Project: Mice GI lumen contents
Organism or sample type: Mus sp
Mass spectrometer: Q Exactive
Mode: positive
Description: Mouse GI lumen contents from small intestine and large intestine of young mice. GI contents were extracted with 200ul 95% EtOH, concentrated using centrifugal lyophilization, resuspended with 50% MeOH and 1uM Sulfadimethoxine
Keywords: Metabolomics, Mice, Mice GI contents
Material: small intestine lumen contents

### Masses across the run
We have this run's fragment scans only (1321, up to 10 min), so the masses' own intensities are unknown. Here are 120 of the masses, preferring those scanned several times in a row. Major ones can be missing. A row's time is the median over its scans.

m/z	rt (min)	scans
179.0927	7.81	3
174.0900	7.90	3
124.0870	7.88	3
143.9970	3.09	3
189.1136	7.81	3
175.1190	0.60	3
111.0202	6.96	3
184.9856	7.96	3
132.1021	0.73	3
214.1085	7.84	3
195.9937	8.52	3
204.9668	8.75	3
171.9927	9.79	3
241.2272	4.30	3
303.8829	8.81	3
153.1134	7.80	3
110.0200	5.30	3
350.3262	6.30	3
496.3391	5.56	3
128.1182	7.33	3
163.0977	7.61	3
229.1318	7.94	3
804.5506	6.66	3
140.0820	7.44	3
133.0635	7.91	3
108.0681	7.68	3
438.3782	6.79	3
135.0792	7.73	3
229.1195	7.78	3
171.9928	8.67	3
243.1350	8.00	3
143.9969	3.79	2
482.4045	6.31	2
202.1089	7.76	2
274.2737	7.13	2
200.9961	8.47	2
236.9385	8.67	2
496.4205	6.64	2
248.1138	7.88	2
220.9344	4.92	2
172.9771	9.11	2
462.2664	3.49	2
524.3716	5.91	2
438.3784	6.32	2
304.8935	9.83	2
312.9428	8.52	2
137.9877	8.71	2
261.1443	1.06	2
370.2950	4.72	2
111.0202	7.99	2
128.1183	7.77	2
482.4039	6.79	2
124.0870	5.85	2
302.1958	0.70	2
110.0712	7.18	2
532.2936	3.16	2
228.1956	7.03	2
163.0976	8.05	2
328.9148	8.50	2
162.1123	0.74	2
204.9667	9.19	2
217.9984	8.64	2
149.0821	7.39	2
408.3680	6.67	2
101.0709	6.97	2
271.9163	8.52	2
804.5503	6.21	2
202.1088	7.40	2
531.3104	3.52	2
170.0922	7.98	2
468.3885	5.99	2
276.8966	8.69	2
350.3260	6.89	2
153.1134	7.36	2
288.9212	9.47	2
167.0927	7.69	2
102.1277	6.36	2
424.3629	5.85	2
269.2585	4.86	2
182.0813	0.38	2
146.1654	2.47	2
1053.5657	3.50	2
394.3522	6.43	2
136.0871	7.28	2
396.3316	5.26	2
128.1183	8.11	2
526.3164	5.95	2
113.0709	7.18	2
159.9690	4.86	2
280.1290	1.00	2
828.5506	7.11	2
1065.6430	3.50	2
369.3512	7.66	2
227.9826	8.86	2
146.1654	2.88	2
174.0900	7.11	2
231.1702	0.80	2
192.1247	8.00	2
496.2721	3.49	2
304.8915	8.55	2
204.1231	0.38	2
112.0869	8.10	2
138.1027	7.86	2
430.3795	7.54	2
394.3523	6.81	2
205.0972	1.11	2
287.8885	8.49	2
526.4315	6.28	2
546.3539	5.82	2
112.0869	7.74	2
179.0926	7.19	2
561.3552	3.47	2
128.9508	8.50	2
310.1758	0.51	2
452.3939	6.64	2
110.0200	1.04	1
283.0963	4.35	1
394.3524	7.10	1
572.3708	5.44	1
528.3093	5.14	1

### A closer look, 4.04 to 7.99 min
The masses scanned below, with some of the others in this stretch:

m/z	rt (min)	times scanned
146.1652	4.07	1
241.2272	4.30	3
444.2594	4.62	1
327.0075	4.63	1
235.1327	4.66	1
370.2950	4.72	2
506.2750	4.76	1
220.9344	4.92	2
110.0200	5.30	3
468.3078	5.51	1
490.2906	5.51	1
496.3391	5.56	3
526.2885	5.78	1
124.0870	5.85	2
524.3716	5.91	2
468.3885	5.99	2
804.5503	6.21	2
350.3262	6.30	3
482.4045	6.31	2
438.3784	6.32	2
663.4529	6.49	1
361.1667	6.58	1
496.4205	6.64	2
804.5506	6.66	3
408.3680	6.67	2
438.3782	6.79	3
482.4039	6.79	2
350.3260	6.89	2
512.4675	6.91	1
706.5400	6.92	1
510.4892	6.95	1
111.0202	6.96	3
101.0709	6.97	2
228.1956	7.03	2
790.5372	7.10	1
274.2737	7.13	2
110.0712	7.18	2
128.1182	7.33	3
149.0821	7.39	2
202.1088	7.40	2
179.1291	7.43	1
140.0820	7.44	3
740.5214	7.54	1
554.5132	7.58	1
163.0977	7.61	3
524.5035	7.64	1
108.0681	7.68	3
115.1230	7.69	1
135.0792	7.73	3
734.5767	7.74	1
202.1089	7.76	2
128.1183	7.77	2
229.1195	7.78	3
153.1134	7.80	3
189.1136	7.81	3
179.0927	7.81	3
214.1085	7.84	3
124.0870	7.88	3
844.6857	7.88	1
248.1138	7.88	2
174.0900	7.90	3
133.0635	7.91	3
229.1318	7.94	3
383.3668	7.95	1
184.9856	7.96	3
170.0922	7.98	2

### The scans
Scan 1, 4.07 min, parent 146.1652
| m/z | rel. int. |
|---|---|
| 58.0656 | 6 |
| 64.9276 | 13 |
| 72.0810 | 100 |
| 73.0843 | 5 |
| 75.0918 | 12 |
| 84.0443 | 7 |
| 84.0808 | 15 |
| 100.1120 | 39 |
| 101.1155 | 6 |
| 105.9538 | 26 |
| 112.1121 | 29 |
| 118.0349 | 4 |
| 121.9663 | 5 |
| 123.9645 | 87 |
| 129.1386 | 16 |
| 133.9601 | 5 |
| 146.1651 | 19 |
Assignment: Best structure, with high confidence: spermidine, NCCCCNCCCN (C7H19N3, [M+H]+).

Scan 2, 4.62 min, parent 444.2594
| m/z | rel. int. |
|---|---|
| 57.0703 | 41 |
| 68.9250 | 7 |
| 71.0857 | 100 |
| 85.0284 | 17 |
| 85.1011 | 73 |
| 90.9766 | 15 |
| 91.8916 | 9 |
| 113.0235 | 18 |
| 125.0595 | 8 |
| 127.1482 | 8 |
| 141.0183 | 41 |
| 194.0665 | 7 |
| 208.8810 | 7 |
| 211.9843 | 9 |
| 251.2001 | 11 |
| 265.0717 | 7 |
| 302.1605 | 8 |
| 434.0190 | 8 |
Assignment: Best ion formula, uncertain: C22H38NO8+. (p = 0.76).
Peaks: 302.1605 C14H24NO6+ (loss of C8H14O2) | 251.2001 C16H27O2+ (loss of C6H11NO6) | 194.0665 C6H12NO6+ | 141.0183 C6H5O4+ | 127.1482 C9H19+ | 125.0595 C7H9O2+ | 113.0235 C5H5O3+ | 85.1011 C6H13+ | 85.0284 C4H5O2+ | 71.0857 C5H11+ | 57.0703 C4H9+

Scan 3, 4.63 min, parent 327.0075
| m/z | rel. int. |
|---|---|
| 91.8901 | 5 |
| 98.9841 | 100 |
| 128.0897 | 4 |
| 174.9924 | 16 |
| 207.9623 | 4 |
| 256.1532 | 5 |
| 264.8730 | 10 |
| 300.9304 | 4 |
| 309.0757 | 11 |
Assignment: Best ion formula, uncertain: C9H19Cl3O4P+. (p = 0.85). Class: Organic phosphoric acids and derivatives.
Structure candidates for C9H18Cl3O4P [M+H]+, most likely first: Tris(1-chloro-2-propyl)phosphate, CC(CCl)OP(=O)(OC(C)CCl)OC(C)CCl: 0.24 | Tris(2-chloropropyl) phosphate, CC(Cl)COP(=O)(OCC(C)Cl)OCC(C)Cl: 0.11 | none of these: 0.65

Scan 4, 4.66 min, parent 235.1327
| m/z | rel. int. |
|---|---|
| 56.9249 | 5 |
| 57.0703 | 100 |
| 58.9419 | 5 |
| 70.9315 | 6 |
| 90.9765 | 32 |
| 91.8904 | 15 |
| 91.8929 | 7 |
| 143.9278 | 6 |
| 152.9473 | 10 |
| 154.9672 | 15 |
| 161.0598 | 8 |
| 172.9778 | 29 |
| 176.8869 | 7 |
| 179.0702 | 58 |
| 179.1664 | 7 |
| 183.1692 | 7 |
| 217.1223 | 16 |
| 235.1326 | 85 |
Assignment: The ion is C14H19O3+. A better scan would help confirm this. (p = 0.98).
Peaks: 235.1326 C14H19O3+ (precursor) | 217.1223 C14H17O2+ (loss of H2O) | 179.0702 C10H11O3+ (loss of C4H8) | 161.0598 C10H9O2+ (loss of C4H10O) | 57.0703 C4H9+ (loss of C10H10O3)

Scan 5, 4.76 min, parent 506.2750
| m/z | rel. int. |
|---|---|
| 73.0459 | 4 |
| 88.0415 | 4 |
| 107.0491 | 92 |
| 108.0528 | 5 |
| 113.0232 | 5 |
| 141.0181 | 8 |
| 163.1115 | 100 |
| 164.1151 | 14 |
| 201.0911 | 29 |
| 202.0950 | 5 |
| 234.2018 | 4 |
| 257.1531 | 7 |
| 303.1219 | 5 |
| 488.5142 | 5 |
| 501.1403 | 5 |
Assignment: Low-mass fragments fit 163.1115 C11H15O+, 141.0181 C6H5O4+, 113.0232 C5H5O3+, 107.0491 C7H7O+. Formula: undetermined. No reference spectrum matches.

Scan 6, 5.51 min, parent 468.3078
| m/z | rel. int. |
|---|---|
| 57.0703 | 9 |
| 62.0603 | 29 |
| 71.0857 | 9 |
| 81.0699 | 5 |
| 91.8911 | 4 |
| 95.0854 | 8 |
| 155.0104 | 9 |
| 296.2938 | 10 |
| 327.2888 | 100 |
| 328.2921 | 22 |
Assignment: LPE 17:0, C22H46NO7P, [M+H]+; lysophosphatidylethanolamine by its class-specific fragments. The spectrum gives chain length, not branching or attachment site.
Peaks: 327.2888 C20H39O3+ (loss of C2H8NO4P) | 296.2938 C19H38NO+ (loss of C3H9O6P) | 155.0104 C3H8O5P+ | 95.0854 C7H11+ | 81.0699 C6H9+ | 71.0857 C5H11+ | 62.0603 C2H8NO+ | 57.0703 C4H9+

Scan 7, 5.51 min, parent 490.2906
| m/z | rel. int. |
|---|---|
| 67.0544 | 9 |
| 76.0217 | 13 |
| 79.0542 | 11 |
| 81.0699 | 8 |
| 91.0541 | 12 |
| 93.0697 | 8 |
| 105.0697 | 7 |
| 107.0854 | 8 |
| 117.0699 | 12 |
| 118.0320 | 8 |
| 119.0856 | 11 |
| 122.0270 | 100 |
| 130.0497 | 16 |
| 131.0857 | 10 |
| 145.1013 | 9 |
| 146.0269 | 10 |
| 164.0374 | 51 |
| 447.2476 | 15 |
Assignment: Comes out with scan 6, and together they fit one molecule, C22H46NO7P, as [M+H]+ there and [M+Na]+ here. The ion is then C22H46NNaO7P+.

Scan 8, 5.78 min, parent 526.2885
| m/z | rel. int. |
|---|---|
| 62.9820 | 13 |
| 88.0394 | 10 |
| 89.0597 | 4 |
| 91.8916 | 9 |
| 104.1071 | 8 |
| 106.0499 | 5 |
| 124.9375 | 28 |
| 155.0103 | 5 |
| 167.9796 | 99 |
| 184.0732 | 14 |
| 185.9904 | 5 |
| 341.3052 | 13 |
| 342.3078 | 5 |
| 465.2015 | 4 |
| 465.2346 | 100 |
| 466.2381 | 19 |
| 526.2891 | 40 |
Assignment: Low-mass fragments fit 104.1071 C5H14NO+, 88.0394 C3H6NO2+. Formula: undetermined. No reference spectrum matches.

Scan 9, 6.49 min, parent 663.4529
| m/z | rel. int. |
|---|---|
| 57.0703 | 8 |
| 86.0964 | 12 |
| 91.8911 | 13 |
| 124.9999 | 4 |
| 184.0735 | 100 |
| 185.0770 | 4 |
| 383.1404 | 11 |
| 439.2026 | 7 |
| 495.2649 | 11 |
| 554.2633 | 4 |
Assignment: Low-mass fragments fit 86.0964 C5H12N+, 57.0703 C4H9+. Formula: undetermined. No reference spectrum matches.

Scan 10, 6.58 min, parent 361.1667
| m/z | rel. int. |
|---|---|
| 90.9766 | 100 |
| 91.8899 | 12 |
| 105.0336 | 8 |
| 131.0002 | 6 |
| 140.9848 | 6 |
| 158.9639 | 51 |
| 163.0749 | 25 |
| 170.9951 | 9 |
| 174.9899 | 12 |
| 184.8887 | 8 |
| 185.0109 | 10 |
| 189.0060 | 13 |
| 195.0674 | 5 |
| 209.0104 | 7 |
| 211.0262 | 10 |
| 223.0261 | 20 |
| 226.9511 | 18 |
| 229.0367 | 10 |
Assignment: Reads as iron adduct ion (FeC17H32NO2Na+). (p = 0.51)

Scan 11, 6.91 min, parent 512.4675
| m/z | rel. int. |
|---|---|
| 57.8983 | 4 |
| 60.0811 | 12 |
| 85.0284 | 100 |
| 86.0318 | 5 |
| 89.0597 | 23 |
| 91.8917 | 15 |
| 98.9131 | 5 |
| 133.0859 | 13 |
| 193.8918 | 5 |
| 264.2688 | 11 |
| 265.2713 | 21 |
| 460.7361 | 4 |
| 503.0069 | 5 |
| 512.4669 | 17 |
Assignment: The ion is C31H62NO4+. (p = 0.99).
Peaks: 512.4669 C31H62NO4+ (precursor) | 264.2688 C18H34N+ | 85.0284 C4H5O2+ | 60.0811 C3H10N+

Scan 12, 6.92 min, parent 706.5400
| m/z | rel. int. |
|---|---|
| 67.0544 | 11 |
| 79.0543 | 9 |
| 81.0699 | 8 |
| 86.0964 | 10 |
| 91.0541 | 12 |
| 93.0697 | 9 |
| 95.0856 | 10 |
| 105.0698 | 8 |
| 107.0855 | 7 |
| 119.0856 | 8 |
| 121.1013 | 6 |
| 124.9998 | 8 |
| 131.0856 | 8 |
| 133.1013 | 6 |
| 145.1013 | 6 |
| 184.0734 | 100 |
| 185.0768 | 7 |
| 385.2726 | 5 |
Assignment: PC 30:0, C38H76NO8P, [M+H]+; phosphatidylcholine by its class-specific fragments.
Peaks: 184.0734 C5H15NO4P+ | 145.1013 C11H13+ | 133.1013 C10H13+ | 131.0856 C10H11+ | 124.9998 C2H6O4P+ | 121.1013 C9H13+ | 119.0856 C9H11+ | 107.0855 C8H11+ | 105.0698 C8H9+ | 95.0856 C7H11+ | 93.0697 C7H9+ | 91.0541 C7H7+ | 86.0964 C5H12N+ | 81.0699 C6H9+ | 79.0543 C6H7+ | 67.0544 C5H7+

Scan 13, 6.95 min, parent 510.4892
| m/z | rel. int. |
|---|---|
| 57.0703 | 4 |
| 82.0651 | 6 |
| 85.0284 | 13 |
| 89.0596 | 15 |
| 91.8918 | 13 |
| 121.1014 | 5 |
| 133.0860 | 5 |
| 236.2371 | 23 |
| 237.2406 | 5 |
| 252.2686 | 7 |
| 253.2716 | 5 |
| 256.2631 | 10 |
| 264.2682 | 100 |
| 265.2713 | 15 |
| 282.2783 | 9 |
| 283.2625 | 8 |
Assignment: ceramide; Cer 18:1;O2/14:0; C32H63NO3; [M+H]+.
Peaks: 283.2625 C18H35O2+ | 282.2783 C18H36NO+ | 264.2682 C18H34N+ | 256.2631 C16H34NO+ | 252.2686 C17H34N+ | 236.2371 C16H30N+ | 121.1014 C9H13+ | 85.0284 C4H5O2+ | 82.0651 C5H8N+ | 57.0703 C4H9+

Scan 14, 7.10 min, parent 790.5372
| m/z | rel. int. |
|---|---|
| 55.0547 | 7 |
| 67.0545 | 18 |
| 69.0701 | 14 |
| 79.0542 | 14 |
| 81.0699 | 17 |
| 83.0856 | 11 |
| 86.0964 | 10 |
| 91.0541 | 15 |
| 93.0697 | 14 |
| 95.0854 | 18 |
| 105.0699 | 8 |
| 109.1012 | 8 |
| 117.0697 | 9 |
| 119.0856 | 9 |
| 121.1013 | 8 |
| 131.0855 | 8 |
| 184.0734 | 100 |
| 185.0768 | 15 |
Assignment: The ion is C45H77NO8P+. (p = 1.00). Class: Glycerophospholipids.
Peaks: 184.0734 C5H15NO4P+ | 131.0855 C10H11+ | 121.1013 C9H13+ | 119.0856 C9H11+ | 117.0697 C9H9+ | 109.1012 C8H13+ | 105.0699 C8H9+ | 95.0854 C7H11+ | 93.0697 C7H9+ | 91.0541 C7H7+ | 86.0964 C5H12N+ | 83.0856 C6H11+ | 81.0699 C6H9+ | 79.0542 C6H7+ | 69.0701 C5H9+ | 67.0545 C5H7+ | 55.0547 C4H7+

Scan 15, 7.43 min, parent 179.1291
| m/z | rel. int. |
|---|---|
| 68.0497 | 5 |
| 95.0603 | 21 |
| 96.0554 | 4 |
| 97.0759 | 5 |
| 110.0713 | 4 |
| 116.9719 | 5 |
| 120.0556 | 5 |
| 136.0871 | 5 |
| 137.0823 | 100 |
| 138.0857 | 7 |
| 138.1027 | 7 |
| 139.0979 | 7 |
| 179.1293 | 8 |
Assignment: The ion is C9H15N4+. (p = 1.00).
Peaks: 179.1293 C9H15N4+ (precursor) | 139.0979 C6H11N4+ (loss of C3H4) | 138.1027 C7H12N3+ (loss of C2H3N) | 137.0823 C6H9N4+ (loss of C3H6) | 136.0871 C7H10N3+ (loss of C2H5N) | 120.0556 C6H6N3+ (loss of C3H9N) | 110.0713 C5H8N3+ (loss of C4H7N) | 97.0759 C5H9N2+ (loss of C4H6N2) | 96.0554 C4H6N3+ (loss of C5H9N) | 95.0603 C5H7N2+ (loss of C4H8N2) | 68.0497 C4H6N+ (loss of C5H9N3)

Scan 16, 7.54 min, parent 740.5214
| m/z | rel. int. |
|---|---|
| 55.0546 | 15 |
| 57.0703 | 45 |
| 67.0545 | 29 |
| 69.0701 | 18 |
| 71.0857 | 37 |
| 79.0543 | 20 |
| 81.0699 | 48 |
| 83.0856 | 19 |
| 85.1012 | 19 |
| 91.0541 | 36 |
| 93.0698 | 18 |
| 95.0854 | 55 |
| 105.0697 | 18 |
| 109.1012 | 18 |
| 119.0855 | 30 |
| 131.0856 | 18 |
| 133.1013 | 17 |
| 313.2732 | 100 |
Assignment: The ion is C41H75NO8P+. (p = 1.00).
Peaks: 313.2732 C19H37O3+ | 133.1013 C10H13+ | 131.0856 C10H11+ | 119.0855 C9H11+ | 109.1012 C8H13+ | 105.0697 C8H9+ | 95.0854 C7H11+ | 93.0698 C7H9+ | 91.0541 C7H7+ | 85.1012 C6H13+ | 83.0856 C6H11+ | 81.0699 C6H9+ | 79.0543 C6H7+ | 71.0857 C5H11+ | 69.0701 C5H9+ | 67.0545 C5H7+ | 57.0703 C4H9+ | 55.0546 C4H7+

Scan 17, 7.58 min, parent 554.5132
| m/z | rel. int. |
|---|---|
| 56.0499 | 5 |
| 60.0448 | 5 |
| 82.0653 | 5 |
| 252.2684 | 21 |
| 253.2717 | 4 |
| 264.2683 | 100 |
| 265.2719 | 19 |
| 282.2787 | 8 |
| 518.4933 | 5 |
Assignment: Ion C34H68NO4+, likely [M+H]+ of C34H67NO4; structure open. (p = 0.97).
Peaks: 518.4933 C34H64NO2+ (loss of 2 H2O) | 282.2787 C18H36NO+ | 264.2683 C18H34N+ | 252.2684 C17H34N+ | 82.0653 C5H8N+ | 60.0448 C2H6NO+ | 56.0499 C3H6N+

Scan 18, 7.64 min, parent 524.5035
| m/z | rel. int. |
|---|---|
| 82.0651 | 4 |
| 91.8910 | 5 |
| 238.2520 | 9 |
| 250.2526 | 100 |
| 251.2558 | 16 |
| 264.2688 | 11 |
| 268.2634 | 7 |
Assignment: Ion C33H66NO3+, likely [M+H]+ of C33H65NO3; structure open. (p = 0.97).
Peaks: 268.2634 C17H34NO+ | 264.2688 C18H34N+ | 250.2526 C17H32N+ | 238.2520 C16H32N+ | 82.0651 C5H8N+

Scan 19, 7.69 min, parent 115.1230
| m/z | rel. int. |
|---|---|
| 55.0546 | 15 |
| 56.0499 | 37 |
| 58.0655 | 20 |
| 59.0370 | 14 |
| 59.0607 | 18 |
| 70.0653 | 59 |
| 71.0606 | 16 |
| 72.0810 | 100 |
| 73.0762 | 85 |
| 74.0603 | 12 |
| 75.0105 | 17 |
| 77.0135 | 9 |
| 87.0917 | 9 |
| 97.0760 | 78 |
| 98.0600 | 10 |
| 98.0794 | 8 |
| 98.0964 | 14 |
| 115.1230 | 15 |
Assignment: Ion C6H15N2+, likely [M+H]+ of C6H14N2; structure open. (p = 0.95).
Peaks: 115.1230 C6H15N2+ (precursor) | 98.0964 C6H12N+ (loss of NH3) | 87.0917 C4H11N2+ (loss of C2H4) | 73.0762 C3H9N2+ (loss of C3H6) | 72.0810 C4H10N+ (loss of C2H5N) | 71.0606 C3H7N2+ (loss of C3H8) | 70.0653 C4H8N+ (loss of C2H7N) | 59.0607 C2H7N2+ (loss of C4H8) | 58.0655 C3H8N+ (loss of C3H7N) | 56.0499 C3H6N+ (loss of C3H9N) | 55.0546 C4H7+ (loss of C2H8N2)

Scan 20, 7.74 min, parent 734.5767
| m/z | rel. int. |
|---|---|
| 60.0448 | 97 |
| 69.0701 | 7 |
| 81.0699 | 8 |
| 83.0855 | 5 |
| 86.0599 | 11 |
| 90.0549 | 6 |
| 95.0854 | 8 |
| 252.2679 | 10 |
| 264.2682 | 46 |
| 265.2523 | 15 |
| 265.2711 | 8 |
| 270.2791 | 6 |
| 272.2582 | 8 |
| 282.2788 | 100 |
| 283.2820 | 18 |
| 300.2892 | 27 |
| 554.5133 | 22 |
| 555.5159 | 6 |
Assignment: Ion C40H80NO10+, likely [M+H]+ of C40H79NO10; structure open. (p = 0.99).
Peaks: 554.5133 C34H68NO4+ (loss of C6H12O6) | 300.2892 C18H38NO2+ | 282.2788 C18H36NO+ | 272.2582 C16H34NO2+ | 270.2791 C17H36NO+ | 265.2523 C18H33O+ | 264.2682 C18H34N+ | 252.2679 C17H34N+ | 95.0854 C7H11+ | 90.0549 C3H8NO2+ | 86.0599 C4H8NO+ | 83.0855 C6H11+ | 81.0699 C6H9+ | 69.0701 C5H9+ | 60.0448 C2H6NO+

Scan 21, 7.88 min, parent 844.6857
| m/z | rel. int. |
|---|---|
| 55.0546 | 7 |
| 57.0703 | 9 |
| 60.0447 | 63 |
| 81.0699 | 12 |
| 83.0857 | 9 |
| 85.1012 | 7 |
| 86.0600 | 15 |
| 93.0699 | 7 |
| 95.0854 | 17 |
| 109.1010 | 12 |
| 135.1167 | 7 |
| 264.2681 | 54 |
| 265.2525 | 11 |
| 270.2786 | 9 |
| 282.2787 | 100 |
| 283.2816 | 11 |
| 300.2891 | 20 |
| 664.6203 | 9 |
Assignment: Ion C48H94NO10+, likely [M+H]+ of C48H93NO10; structure open. (p = 0.93).
Peaks: 300.2891 C18H38NO2+ | 282.2787 C18H36NO+ | 270.2786 C17H36NO+ | 265.2525 C18H33O+ | 264.2681 C18H34N+ | 135.1167 C10H15+ | 109.1010 C8H13+ | 95.0854 C7H11+ | 93.0699 C7H9+ | 86.0600 C4H8NO+ | 85.1012 C6H13+ | 83.0857 C6H11+ | 81.0699 C6H9+ | 60.0447 C2H6NO+ | 57.0703 C4H9+ | 55.0546 C4H7+

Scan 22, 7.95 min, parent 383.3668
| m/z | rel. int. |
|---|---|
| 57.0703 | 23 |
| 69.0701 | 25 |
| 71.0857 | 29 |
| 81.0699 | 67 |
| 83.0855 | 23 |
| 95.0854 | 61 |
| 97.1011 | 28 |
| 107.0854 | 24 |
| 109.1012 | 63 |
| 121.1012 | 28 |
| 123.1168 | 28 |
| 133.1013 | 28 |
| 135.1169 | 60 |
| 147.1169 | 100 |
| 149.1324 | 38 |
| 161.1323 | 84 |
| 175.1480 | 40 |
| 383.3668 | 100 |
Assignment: The ion is C28H47+. (p = 1.00). Class: Steroids and steroid derivatives.
Peaks: 383.3668 C28H47+ (precursor) | 175.1480 C13H19+ | 161.1323 C12H17+ | 149.1324 C11H17+ | 147.1169 C11H15+ | 135.1169 C10H15+ | 133.1013 C10H13+ | 123.1168 C9H15+ | 121.1012 C9H13+ | 109.1012 C8H13+ | 107.0854 C8H11+ | 97.1011 C7H13+ | 95.0854 C7H11+ | 83.0855 C6H11+ | 81.0699 C6H9+ | 71.0857 C5H11+ | 69.0701 C5H9+ | 57.0703 C4H9+

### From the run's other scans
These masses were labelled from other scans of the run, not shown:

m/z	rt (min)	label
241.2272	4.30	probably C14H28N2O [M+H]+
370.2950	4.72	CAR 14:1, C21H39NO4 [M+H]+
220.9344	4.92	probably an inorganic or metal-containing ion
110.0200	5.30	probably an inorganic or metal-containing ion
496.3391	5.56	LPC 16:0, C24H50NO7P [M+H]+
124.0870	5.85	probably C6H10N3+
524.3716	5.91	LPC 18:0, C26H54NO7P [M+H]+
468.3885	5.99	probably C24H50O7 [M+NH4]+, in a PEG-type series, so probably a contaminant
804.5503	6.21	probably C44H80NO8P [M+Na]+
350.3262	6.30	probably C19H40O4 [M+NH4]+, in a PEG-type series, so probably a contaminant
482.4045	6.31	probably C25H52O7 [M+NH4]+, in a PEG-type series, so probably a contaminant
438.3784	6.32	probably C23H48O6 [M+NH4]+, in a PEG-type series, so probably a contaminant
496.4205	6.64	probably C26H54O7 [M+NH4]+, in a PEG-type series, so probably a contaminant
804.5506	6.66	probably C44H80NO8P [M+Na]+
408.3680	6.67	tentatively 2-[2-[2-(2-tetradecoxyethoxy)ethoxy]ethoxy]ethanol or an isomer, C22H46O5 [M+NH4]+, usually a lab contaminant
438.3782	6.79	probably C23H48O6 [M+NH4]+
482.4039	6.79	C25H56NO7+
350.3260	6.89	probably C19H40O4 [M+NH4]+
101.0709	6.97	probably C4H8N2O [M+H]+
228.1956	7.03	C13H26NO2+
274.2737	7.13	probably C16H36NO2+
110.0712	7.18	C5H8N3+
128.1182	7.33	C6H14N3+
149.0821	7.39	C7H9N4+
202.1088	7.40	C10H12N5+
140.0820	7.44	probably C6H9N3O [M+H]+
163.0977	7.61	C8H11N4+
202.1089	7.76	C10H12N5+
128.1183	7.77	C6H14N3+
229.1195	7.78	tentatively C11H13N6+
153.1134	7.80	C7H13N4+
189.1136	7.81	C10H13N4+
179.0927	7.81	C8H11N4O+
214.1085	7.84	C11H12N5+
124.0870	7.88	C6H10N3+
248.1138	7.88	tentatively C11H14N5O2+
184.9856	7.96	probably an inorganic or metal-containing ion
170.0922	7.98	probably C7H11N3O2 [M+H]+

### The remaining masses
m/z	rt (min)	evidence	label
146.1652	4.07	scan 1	likely spermidine, C7H19N3 [M+H]+
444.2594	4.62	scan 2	tentatively C22H38NO8+
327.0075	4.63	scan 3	tentatively C9H19Cl3O4P+
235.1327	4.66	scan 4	probably C14H19O3+
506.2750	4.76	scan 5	unknown
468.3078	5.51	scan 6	LPE 17:0, C22H46NO7P [M+H]+
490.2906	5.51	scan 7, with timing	probably [M+Na]+ of the molecule that gives 468.3078 (LPE 17:0)
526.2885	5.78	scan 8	unknown
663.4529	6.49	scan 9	unknown
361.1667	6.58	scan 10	probably an iron adduct ion
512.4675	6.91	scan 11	C31H62NO4+
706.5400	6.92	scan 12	PC 30:0, C38H76NO8P [M+H]+
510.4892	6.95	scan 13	Cer 18:1;O2/14:0, C32H63NO3 [M+H]+
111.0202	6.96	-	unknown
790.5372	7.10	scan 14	C45H77NO8P+
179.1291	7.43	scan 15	C9H15N4+
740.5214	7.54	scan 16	C41H75NO8P+
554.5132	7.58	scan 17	probably C34H67NO4 [M+H]+
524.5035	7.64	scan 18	probably C33H65NO3 [M+H]+
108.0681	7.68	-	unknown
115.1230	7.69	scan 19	probably C6H14N2 [M+H]+
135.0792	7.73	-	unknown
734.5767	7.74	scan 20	probably C40H79NO10 [M+H]+
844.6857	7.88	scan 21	probably C48H93NO10 [M+H]+
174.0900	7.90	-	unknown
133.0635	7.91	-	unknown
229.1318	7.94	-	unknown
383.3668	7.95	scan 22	C28H47+

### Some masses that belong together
- At 5.51 min, 2 masses probably come from one molecule, LPE 17:0 (C22H46NO7P): 468.3078 [M+H]+ and 490.2906 [M+Na]+.